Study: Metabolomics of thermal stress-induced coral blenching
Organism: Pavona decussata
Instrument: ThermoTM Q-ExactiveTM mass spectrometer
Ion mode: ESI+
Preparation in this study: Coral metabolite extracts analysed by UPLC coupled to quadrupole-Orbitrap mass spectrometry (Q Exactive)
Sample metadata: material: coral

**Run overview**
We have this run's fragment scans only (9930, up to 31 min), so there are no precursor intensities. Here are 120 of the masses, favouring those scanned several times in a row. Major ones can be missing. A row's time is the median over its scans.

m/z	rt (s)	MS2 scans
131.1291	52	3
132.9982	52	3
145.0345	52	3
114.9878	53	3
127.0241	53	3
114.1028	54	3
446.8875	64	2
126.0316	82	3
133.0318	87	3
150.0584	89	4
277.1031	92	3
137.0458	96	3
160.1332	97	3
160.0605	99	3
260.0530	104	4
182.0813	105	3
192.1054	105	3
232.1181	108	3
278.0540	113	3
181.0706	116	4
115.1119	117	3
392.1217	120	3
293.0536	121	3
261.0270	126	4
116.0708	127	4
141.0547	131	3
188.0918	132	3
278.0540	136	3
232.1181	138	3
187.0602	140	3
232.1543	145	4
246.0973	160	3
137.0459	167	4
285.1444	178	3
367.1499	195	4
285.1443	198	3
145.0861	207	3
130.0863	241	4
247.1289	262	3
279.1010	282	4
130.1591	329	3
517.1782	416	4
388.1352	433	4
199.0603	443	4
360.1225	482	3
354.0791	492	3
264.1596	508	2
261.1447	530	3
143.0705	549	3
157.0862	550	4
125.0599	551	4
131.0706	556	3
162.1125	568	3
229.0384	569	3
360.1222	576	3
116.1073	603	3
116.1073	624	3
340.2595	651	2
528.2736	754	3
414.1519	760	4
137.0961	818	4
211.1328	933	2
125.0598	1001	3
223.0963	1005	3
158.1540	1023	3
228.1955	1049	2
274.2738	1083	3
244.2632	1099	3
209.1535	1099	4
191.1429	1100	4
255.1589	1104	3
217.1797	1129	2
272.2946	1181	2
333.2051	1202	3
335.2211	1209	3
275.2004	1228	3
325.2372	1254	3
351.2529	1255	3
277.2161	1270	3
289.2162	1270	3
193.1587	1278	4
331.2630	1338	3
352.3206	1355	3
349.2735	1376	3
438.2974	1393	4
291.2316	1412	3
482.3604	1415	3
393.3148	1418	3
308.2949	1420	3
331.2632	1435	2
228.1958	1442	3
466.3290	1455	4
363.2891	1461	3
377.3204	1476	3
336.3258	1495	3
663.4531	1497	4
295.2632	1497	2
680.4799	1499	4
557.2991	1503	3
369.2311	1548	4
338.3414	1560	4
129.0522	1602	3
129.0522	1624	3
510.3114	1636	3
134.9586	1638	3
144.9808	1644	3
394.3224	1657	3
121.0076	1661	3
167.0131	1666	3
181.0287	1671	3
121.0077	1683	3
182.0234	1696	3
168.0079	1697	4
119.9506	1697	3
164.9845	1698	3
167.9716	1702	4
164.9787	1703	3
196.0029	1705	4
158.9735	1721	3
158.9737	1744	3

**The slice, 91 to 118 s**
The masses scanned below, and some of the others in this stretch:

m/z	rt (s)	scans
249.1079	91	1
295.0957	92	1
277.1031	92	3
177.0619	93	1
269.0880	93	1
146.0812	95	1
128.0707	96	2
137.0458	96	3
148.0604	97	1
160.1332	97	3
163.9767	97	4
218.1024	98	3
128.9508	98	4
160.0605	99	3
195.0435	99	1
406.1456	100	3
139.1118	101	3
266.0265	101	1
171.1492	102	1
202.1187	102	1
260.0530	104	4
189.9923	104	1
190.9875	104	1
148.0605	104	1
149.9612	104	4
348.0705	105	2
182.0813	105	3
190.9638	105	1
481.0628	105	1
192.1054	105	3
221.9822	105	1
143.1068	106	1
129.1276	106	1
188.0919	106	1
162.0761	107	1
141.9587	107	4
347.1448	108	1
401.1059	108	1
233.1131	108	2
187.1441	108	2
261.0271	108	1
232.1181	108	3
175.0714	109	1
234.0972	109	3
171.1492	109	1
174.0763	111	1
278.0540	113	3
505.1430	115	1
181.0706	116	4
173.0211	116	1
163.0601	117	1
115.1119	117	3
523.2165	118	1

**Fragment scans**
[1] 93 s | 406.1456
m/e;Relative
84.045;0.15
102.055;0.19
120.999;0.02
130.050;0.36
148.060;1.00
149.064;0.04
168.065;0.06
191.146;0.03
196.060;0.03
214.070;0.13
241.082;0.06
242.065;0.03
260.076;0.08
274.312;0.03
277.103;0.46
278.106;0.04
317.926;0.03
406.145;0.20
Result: [M+H]+ of C15H23N3O10; best candidate, uncertain: H-gamma-Glu-gamma-Glu-Glu-OH, NC(CCC(=O)NC(CCC(=O)NC(CCC(=O)O)C(=O)O)C(=O)O)C(=O)O. Class: Carboxylic acids and derivatives.
Peak formulas, by exact mass:
- 406.145: C15H24N3O10+ precursor
- 277.103: C10H17N2O7+
- 260.076: C10H14NO7+
- 241.082: C10H13N2O5+
- 168.065: C8H10NO3+
- 148.060: C5H10NO4+
- 130.050: C5H8NO3+
- 102.055: C4H8NO2+
- 84.045: C4H6NO+
Candidates for C15H23N3O10 [M+H]+, with the chance of each:
- H-gamma-Glu-gamma-Glu-Glu-OH, NC(CCC(=O)NC(CCC(=O)NC(CCC(=O)O)C(=O)O)C(=O)O)C(=O)O: 0.56
- H-Glu-Glu-Glu-OH, NC(CCC(=O)O)C(=O)NC(CCC(=O)O)C(=O)NC(CCC(=O)O)C(=O)O: 0.06
- NC(CCC(=O)NC(CCC(=O)O)C(=O)NC(CCC(=O)O)C(=O)O)C(=O)O: 0.05
- NC(CCC(=O)O)C(=O)NC(CCC(=O)NC(CCC(=O)O)C(=O)O)C(=O)O: 0.03
- other: 0.30

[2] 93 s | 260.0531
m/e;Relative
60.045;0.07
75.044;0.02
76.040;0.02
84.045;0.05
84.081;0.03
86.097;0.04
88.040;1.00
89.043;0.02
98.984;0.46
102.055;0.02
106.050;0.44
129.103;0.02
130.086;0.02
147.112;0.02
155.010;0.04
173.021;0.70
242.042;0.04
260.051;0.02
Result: Likely glycero-3-phosphoserine, NC(COP(=O)(O)OCC(O)CO)C(=O)O (C6H14NO8P, [M+H]+). Class: Glycerophospholipids.
Peak formulas, by exact mass:
- 260.051: C6H15NO8P+ precursor
- 173.021: C3H10O6P+ (C3H5NO2 lost)
- 106.050: C3H8NO3+
- 98.984: H4O4P+
- 88.040: C3H6NO2+
- 84.045: C4H6NO+
- 60.045: C2H6NO+
Candidates for C6H14NO8P [M+H]+, with the chance of each:
- glycero-3-phosphoserine, NC(COP(=O)(O)OCC(O)CO)C(=O)O: 0.74
- NC(COP(=O)(O)OC(CO)CO)C(=O)O: 0.05
- other: 0.21

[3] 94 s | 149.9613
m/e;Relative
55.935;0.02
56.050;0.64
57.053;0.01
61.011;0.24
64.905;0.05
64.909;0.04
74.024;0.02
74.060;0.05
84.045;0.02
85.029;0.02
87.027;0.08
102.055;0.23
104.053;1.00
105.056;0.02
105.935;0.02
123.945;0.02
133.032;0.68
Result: No confident match or formula.

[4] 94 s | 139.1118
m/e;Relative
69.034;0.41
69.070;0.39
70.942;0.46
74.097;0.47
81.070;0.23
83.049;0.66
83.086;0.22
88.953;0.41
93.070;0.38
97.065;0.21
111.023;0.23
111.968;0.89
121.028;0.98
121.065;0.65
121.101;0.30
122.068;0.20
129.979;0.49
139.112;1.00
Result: Ion formula C9H15O+; adduct and structure open.

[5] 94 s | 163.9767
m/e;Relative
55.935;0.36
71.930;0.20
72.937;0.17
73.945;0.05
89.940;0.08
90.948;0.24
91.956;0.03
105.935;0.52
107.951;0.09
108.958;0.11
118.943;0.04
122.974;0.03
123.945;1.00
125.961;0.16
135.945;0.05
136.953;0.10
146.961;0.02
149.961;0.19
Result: Likely inorganic or metal-containing ion.

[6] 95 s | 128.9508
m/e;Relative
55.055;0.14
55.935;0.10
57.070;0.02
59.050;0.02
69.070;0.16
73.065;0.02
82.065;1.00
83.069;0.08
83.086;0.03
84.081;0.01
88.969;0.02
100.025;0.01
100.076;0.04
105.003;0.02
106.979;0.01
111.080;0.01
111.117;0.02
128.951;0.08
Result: Best ion formula, uncertain: C2H3Cl2O2+. This spectrum alone may not be enough to confirm it. Some main peaks are unassigned, so the spectrum may be mixed.

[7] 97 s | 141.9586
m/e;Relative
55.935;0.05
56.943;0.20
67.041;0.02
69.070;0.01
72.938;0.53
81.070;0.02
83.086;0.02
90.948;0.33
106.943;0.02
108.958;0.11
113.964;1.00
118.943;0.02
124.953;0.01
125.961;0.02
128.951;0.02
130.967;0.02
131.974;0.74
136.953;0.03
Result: Likely inorganic or metal-containing ion.

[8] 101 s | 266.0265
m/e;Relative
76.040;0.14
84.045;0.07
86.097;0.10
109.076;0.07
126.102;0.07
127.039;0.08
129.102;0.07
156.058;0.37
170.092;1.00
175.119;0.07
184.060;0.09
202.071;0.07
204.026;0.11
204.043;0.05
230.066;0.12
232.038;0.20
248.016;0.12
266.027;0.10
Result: Losses from the precursor: H2O to 248.016, H2S to 232.038. Low-mass fragments fit 127.039 C6H7O3+, 84.045 C4H6NO+, 76.040 C2H6NO2+.

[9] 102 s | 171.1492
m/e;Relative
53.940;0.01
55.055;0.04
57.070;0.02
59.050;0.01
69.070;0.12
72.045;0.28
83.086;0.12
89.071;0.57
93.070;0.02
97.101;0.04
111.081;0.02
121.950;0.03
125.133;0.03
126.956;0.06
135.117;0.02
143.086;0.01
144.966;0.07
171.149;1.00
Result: C9H19N2O+; most likely C9H18N2O as [M+H]+. No structure assigned.
Peak formulas, by exact mass:
- 171.149: C9H19N2O+ precursor
- 97.101: C7H13+ (C2H6N2O lost)
- 89.071: C3H9N2O+ (C6H10 lost)
- 83.086: C6H11+ (C3H8N2O lost)
- 72.045: C3H6NO+ (C6H13N lost)
- 69.070: C5H9+
- 55.055: C4H7+
Candidates for C9H18N2O [M+H]+, with the chance of each:
- 3-Cyclohexyl-1,1-dimethylurea, CN(C)C(=O)NC1CCCCC1: 0.49
- other: 0.51

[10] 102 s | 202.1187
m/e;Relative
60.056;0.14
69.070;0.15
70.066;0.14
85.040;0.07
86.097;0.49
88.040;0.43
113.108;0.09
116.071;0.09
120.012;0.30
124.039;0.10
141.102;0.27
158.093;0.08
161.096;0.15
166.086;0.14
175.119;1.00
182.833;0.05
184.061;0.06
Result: Low-mass fragments fit 158.093 C6H12N3O2+, 141.102 C7H13N2O+, 116.071 C5H10NO2+, 113.108 C6H13N2+, 88.040 C3H6NO2+, 86.097 C5H12N+, 85.040 C3H5N2O+, 70.066 C4H8N+, 69.070 C5H9+. Commonly read as 86.097 (leucine or isoleucine immonium), though other structures fit.

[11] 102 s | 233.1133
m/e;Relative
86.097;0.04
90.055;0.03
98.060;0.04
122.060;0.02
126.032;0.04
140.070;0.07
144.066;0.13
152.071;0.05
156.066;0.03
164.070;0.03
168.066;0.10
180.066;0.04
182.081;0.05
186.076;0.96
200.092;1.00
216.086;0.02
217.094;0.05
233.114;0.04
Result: Best ion formula, uncertain: C9H17N2O5+.
Peak formulas, by exact mass:
- 233.114: C9H17N2O5+ precursor
- 186.076: C8H12NO4+ (CH5NO lost)
- 168.066: C8H10NO3+
- 152.071: C8H10NO2+
- 144.066: C6H10NO3+ (C3H7NO2 lost)
- 140.070: C7H10NO2+ (C2H7NO3 lost)

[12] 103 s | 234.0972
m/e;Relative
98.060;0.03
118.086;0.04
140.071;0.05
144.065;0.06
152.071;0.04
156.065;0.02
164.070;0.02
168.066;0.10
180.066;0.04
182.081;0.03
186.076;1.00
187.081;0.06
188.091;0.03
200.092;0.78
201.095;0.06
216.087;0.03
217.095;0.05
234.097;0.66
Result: C9H16NO6+; most likely C9H15NO6 as [M+H]+. No structure assigned.
Peak formulas, by exact mass:
- 234.097: C9H16NO6+ precursor
- 186.076: C8H12NO4+ (CH4O2 lost)
- 168.066: C8H10NO3+
- 152.071: C8H10NO2+
- 144.065: C6H10NO3+ (C3H6O3 lost)
- 140.071: C7H10NO2+ (C2H6O4 lost)
- 118.086: C5H12NO2+

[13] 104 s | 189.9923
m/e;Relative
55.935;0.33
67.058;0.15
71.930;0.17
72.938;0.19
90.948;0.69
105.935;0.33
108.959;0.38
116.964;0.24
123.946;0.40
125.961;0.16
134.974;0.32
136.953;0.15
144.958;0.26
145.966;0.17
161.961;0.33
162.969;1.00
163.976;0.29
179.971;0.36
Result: Likely inorganic or metal-containing ion.

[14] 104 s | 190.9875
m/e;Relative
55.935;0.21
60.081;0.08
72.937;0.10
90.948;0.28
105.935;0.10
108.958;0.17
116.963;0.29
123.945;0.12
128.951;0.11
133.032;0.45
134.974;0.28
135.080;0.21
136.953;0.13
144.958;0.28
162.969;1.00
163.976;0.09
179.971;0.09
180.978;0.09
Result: Likely inorganic or metal-containing ion.

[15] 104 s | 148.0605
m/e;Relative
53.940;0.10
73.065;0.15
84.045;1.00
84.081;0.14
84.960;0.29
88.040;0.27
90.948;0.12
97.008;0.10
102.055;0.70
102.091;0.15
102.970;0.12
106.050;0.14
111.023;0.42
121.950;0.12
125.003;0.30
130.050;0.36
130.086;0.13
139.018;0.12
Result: C5H10NO4+; most likely C5H9NO4 as [M+H]+. No structure assigned.
Peak formulas, by exact mass:
- 130.050: C5H8NO3+ (H2O lost)
- 106.050: C3H8NO3+ (C2H2O lost)
- 102.055: C4H8NO2+ (CH2O2 lost)
- 88.040: C3H6NO2+ (C2H4O2 lost)
- 84.045: C4H6NO+ (CH2O2 + H2O lost)
- 73.065: C4H9O+ (CHNO3 lost)
Candidates for C5H9NO4 [M+H]+, with the chance of each:
- glutamic acid, NC(CCC(=O)O)C(=O)O: 0.46
- N-acetylserine, CC(=O)NC(CO)C(=O)O: 0.08
- other: 0.46

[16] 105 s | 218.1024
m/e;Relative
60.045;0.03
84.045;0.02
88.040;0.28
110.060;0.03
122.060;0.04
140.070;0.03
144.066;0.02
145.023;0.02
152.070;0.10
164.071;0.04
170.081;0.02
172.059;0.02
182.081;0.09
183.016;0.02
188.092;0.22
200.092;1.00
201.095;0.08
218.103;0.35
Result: C9H16NO5+; most likely C9H15NO5 as [M+H]+. No structure assigned.
Peak formulas, by exact mass:
- 218.103: C9H16NO5+ precursor
- 200.092: C9H14NO4+ (H2O lost)
- 188.092: C8H14NO4+ (CH2O lost)
- 182.081: C9H12NO3+ (2 H2O lost)
- 164.071: C9H10NO2+ (3 H2O lost)
- 152.070: C8H10NO2+
- 88.040: C3H6NO2+
Candidates for C9H15NO5 [M+H]+, with the chance of each:
- COC1=C(NCO)CC(O)(CO)CC1=O (in silico): 0.20
- O=C1CCC2(CO)C(O)C(O)C(O)CN12: 0.05
- other: 0.75

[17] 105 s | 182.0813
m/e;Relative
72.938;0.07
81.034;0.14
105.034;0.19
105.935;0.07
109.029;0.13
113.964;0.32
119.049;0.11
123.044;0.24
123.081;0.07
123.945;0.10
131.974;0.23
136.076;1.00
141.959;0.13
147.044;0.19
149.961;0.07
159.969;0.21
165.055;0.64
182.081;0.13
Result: [M+H]+ of C9H11NO3: Tyrosine, NC(Cc1ccc(O)cc1)C(=O)O.
Peak formulas, by exact mass:
- 182.081: C9H12NO3+ precursor
- 165.055: C9H9O3+ (NH3 lost)
- 147.044: C9H7O2+ (H2O + NH3 lost)
- 136.076: C8H10NO+ tyrosine immonium
- 123.081: C8H11O+ (CHNO2 lost)
- 123.044: C7H7O2+ (C2H5NO lost)
- 119.049: C8H7O+ (CH5NO2 lost)
- 109.029: C6H5O2+ (C3H7NO lost)
- 105.034: C7H5O+ (C2H7NO2 lost)
- 81.034: C5H5O+
Candidates for C9H11NO3 [M+H]+, with the chance of each:
- Tyrosine, NC(Cc1ccc(O)cc1)C(=O)O: 0.91
- other: 0.09

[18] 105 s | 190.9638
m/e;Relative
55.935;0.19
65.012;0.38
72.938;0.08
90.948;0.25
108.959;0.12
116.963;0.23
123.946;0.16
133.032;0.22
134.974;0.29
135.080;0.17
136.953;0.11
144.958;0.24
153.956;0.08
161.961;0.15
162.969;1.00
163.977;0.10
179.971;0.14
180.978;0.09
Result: Likely inorganic or metal-containing ion.

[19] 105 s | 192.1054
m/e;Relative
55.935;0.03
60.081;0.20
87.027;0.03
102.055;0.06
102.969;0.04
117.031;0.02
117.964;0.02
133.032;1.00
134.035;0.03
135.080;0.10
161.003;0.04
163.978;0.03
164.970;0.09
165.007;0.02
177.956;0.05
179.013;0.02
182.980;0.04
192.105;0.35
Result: Best ion formula, uncertain: C8H18NO2S+. This spectrum alone may not be enough to confirm it.
Peak formulas, by exact mass:
- 192.105: C8H18NO2S+ precursor
- 133.032: C5H9O2S+ (C3H9N lost)
- 102.055: C4H8NO2+ (C4H10S lost)
- 60.081: C3H10N+
Candidates for C8H18NO2S [M]+, with the chance of each:
- [(1S)-1-carboxy-3-methylsulfanylpropyl]-trimethylazanium, CSCCC(C(=O)O)[N+](C)(C)C: 0.34
- other: 0.66

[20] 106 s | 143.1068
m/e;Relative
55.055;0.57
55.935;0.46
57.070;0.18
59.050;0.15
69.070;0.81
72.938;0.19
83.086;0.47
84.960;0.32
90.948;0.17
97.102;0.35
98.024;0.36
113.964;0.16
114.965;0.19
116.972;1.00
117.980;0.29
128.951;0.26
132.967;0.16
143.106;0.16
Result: C8H15O2+; most likely C8H14O2 as [M+H]+. No structure assigned. Some main peaks are unassigned, so the spectrum may be mixed.

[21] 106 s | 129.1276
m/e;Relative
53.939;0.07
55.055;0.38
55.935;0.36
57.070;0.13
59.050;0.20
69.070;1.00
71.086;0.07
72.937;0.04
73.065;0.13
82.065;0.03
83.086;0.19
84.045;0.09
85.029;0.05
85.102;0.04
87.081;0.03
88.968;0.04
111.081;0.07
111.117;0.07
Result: C8H17O+; most likely C8H16O as [M+H]+. No structure assigned.
Peak formulas, by exact mass:
- 111.117: C8H15+ (H2O lost)
- 83.086: C6H11+ (C2H6O lost)
- 73.065: C4H9O+ (C4H8 lost)
- 71.086: C5H11+ (C3H6O lost)
- 69.070: C5H9+ (C3H8O lost)
- 59.050: C3H7O+ (C5H10 lost)
- 57.070: C4H9+ (C4H8O lost)
- 55.055: C4H7+ (C4H10O lost)
Candidates for C8H16O [M+H]+, with the chance of each:
- 1-Octen-3-ol, C=CC(O)CCCCC: 0.06
- 2,5-dimethylhexanal, CC(C)CCC(C)C=O: 0.04
- 2-methylheptanal, CCCCCC(C)C=O: 0.03
- other: 0.87

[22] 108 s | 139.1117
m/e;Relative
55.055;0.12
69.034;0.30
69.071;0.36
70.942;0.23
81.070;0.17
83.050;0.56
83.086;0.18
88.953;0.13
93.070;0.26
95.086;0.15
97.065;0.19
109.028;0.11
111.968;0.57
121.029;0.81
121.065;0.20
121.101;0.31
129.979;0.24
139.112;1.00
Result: Ion formula C9H15O+; adduct and structure open.
Peak formulas, by exact mass:
- 139.112: C9H15O+ precursor
- 121.101: C9H13+ (H2O lost)
- 97.065: C6H9O+ (C3H6 lost)
- 95.086: C7H11+ (C2H4O lost)
- 93.070: C7H9+ (C2H6O lost)
- 83.086: C6H11+ (C3H4O lost)
- 83.050: C5H7O+ (C4H8 lost)
- 81.070: C6H9+ (C3H6O lost)
- 69.071: C5H9+ (C4H6O lost)
- 69.034: C4H5O+ (C5H10 lost)
- 55.055: C4H7+ (C5H8O lost)

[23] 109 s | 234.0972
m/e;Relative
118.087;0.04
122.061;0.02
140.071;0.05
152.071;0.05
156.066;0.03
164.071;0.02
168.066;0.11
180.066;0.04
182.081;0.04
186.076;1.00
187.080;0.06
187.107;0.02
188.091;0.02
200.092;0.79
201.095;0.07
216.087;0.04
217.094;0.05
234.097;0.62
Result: C9H16NO6+; most likely C9H15NO6 as [M+H]+. No structure assigned.
Peak formulas, by exact mass:
- 234.097: C9H16NO6+ precursor
- 216.087: C9H14NO5+ (H2O lost)
- 186.076: C8H12NO4+ (CH4O2 lost)
- 180.066: C9H10NO3+ (3 H2O lost)
- 168.066: C8H10NO3+
- 152.071: C8H10NO2+
- 140.071: C7H10NO2+ (C2H6O4 lost)
- 118.087: C5H12NO2+

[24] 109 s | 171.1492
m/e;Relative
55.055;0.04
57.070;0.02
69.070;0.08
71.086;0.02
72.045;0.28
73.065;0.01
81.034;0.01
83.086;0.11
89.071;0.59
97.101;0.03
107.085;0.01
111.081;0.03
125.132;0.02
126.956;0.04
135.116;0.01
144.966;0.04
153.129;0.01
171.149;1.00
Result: C9H19N2O+; most likely C9H18N2O as [M+H]+. No structure assigned.
Peak formulas, by exact mass:
- 171.149: C9H19N2O+ precursor
- 111.081: C7H11O+ (C2H8N2 lost)
- 97.101: C7H13+ (C2H6N2O lost)
- 89.071: C3H9N2O+ (C6H10 lost)
- 83.086: C6H11+ (C3H8N2O lost)
- 72.045: C3H6NO+ (C6H13N lost)
- 69.070: C5H9+
- 57.070: C4H9+
- 55.055: C4H7+
Candidates for C9H18N2O [M+H]+, with the chance of each:
- 3-Cyclohexyl-1,1-dimethylurea, CN(C)C(=O)NC1CCCCC1: 0.49
- other: 0.51

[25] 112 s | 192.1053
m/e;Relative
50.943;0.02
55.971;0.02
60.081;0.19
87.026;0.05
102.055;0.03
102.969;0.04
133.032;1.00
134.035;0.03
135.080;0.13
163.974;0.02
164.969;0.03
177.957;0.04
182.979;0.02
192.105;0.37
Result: Ion formula C8H18NO2S+; adduct and structure open.
Peak formulas, by exact mass:
- 192.105: C8H18NO2S+ precursor
- 133.032: C5H9O2S+ (C3H9N lost)
- 87.026: C4H7S+
- 60.081: C3H10N+
Candidates for C8H18NO2S [M]+, with the chance of each:
- [(1S)-1-carboxy-3-methylsulfanylpropyl]-trimethylazanium, CSCCC(C(=O)O)[N+](C)(C)C: 0.48
- other: 0.52

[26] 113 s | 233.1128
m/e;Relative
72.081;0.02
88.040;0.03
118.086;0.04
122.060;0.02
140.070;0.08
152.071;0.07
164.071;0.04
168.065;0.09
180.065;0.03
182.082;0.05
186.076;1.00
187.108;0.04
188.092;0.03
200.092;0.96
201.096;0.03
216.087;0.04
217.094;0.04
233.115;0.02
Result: Best ion formula, uncertain: C9H17N2O5+.
Peak formulas, by exact mass:
- 233.115: C9H17N2O5+ precursor
- 187.108: C8H15N2O3+ (CH2O2 lost)
- 186.076: C8H12NO4+ (CH5NO lost)
- 168.065: C8H10NO3+
- 152.071: C8H10NO2+
- 140.070: C7H10NO2+ (C2H7NO3 lost)
- 118.086: C5H12NO2+

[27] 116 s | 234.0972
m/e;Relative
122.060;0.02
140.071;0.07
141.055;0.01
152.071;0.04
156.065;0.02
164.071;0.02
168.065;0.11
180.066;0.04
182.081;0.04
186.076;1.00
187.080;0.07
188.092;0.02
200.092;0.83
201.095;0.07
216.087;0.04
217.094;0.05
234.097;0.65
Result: C9H16NO6+; most likely C9H15NO6 as [M+H]+. No structure assigned.
Peak formulas, by exact mass:
- 234.097: C9H16NO6+ precursor
- 216.087: C9H14NO5+ (H2O lost)
- 186.076: C8H12NO4+ (CH4O2 lost)
- 180.066: C9H10NO3+ (3 H2O lost)
- 168.065: C8H10NO3+
- 140.071: C7H10NO2+ (C2H6O4 lost)

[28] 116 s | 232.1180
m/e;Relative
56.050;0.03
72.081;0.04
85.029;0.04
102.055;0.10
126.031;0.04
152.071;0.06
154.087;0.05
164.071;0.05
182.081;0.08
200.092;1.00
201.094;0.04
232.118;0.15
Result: Ion formula C10H18NO5+; adduct and structure open.
Peak formulas, by exact mass:
- 232.118: C10H18NO5+ precursor
- 200.092: C9H14NO4+ (CH4O lost)
- 182.081: C9H12NO3+
- 164.071: C9H10NO2+
- 154.087: C8H12NO2+ (C2H6O3 lost)
- 152.071: C8H10NO2+
- 102.055: C4H8NO2+
- 85.029: C4H5O2+
- 72.081: C4H10N+

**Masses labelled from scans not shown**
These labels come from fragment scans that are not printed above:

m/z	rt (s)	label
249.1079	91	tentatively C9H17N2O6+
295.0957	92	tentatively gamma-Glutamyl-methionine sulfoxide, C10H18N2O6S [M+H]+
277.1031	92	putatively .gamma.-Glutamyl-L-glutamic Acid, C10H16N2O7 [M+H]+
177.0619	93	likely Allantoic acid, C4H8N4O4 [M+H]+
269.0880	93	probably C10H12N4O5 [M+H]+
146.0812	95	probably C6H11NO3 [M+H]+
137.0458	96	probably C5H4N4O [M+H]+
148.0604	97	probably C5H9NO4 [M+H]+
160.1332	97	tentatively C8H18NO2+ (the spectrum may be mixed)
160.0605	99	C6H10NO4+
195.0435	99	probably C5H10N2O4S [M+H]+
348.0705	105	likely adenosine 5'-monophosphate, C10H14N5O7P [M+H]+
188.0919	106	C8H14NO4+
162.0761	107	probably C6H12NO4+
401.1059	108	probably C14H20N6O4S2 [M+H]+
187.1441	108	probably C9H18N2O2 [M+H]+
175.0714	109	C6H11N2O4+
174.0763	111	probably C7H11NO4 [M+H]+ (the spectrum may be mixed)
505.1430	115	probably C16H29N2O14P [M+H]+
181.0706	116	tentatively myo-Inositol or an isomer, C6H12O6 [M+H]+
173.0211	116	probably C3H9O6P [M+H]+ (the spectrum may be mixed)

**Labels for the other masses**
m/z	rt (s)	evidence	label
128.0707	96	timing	probably [M+H-H2O]+ of the molecule that gives 146.0812 (C6H11NO3)
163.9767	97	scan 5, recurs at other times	probably an inorganic or metal-containing ion (perhaps background, or a peak's tail)
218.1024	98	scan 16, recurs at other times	probably C9H15NO5 [M+H]+ (perhaps background, or a peak's tail)
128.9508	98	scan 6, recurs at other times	tentatively C2H3Cl2O2+ (the spectrum may be mixed) (perhaps background, or a peak's tail)
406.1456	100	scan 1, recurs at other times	tentatively H-gamma-Glu-gamma-Glu-Glu-OH, C15H23N3O10 [M+H]+ (perhaps background, or a peak's tail)
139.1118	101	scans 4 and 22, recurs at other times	probably C9H15O+ (perhaps background, or a peak's tail)
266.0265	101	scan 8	unknown
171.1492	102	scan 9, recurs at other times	probably C9H18N2O [M+H]+ (perhaps background, or a peak's tail)
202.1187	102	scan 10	unknown
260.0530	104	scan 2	likely glycero-3-phosphoserine, C6H14NO8P [M+H]+
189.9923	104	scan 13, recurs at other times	probably an inorganic or metal-containing ion (perhaps background, or a peak's tail)
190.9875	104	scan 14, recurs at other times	probably an inorganic or metal-containing ion (perhaps background, or a peak's tail)
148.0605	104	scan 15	probably C5H9NO4 [M+H]+
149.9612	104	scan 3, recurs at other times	unknown (perhaps background, or a peak's tail)
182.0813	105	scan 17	Tyrosine, C9H11NO3 [M+H]+
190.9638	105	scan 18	probably an inorganic or metal-containing ion
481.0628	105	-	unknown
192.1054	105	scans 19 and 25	tentatively C8H18NO2S+
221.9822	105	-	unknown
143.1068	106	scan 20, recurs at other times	probably C8H14O2 [M+H]+ (the spectrum may be mixed) (perhaps background, or a peak's tail)
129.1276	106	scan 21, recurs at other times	probably C8H16O [M+H]+ (perhaps background, or a peak's tail)
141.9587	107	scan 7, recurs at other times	probably an inorganic or metal-containing ion (perhaps background, or a peak's tail)
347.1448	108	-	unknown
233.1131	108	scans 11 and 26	tentatively C9H17N2O5+
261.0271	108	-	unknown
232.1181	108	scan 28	C10H18NO5+
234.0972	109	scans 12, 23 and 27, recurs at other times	probably C9H15NO6 [M+H]+ (perhaps background, or a peak's tail)
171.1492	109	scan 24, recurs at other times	probably C9H18N2O [M+H]+ (perhaps background, or a peak's tail)
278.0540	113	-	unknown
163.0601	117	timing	probably [M+H-H2O]+ of the molecule that gives 181.0706 (tentatively myo-Inositol or an isomer)
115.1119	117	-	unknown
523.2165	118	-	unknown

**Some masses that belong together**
- At 95 s, 2 masses probably come from one molecule, C6H11NO3: 146.0812 [M+H]+ and 128.0707 [M+H-H2O]+.
- At 116 s, 2 masses probably come from one molecule, tentatively myo-Inositol or an isomer (C6H12O6): 181.0706 [M+H]+ and 163.0601 [M+H-H2O]+.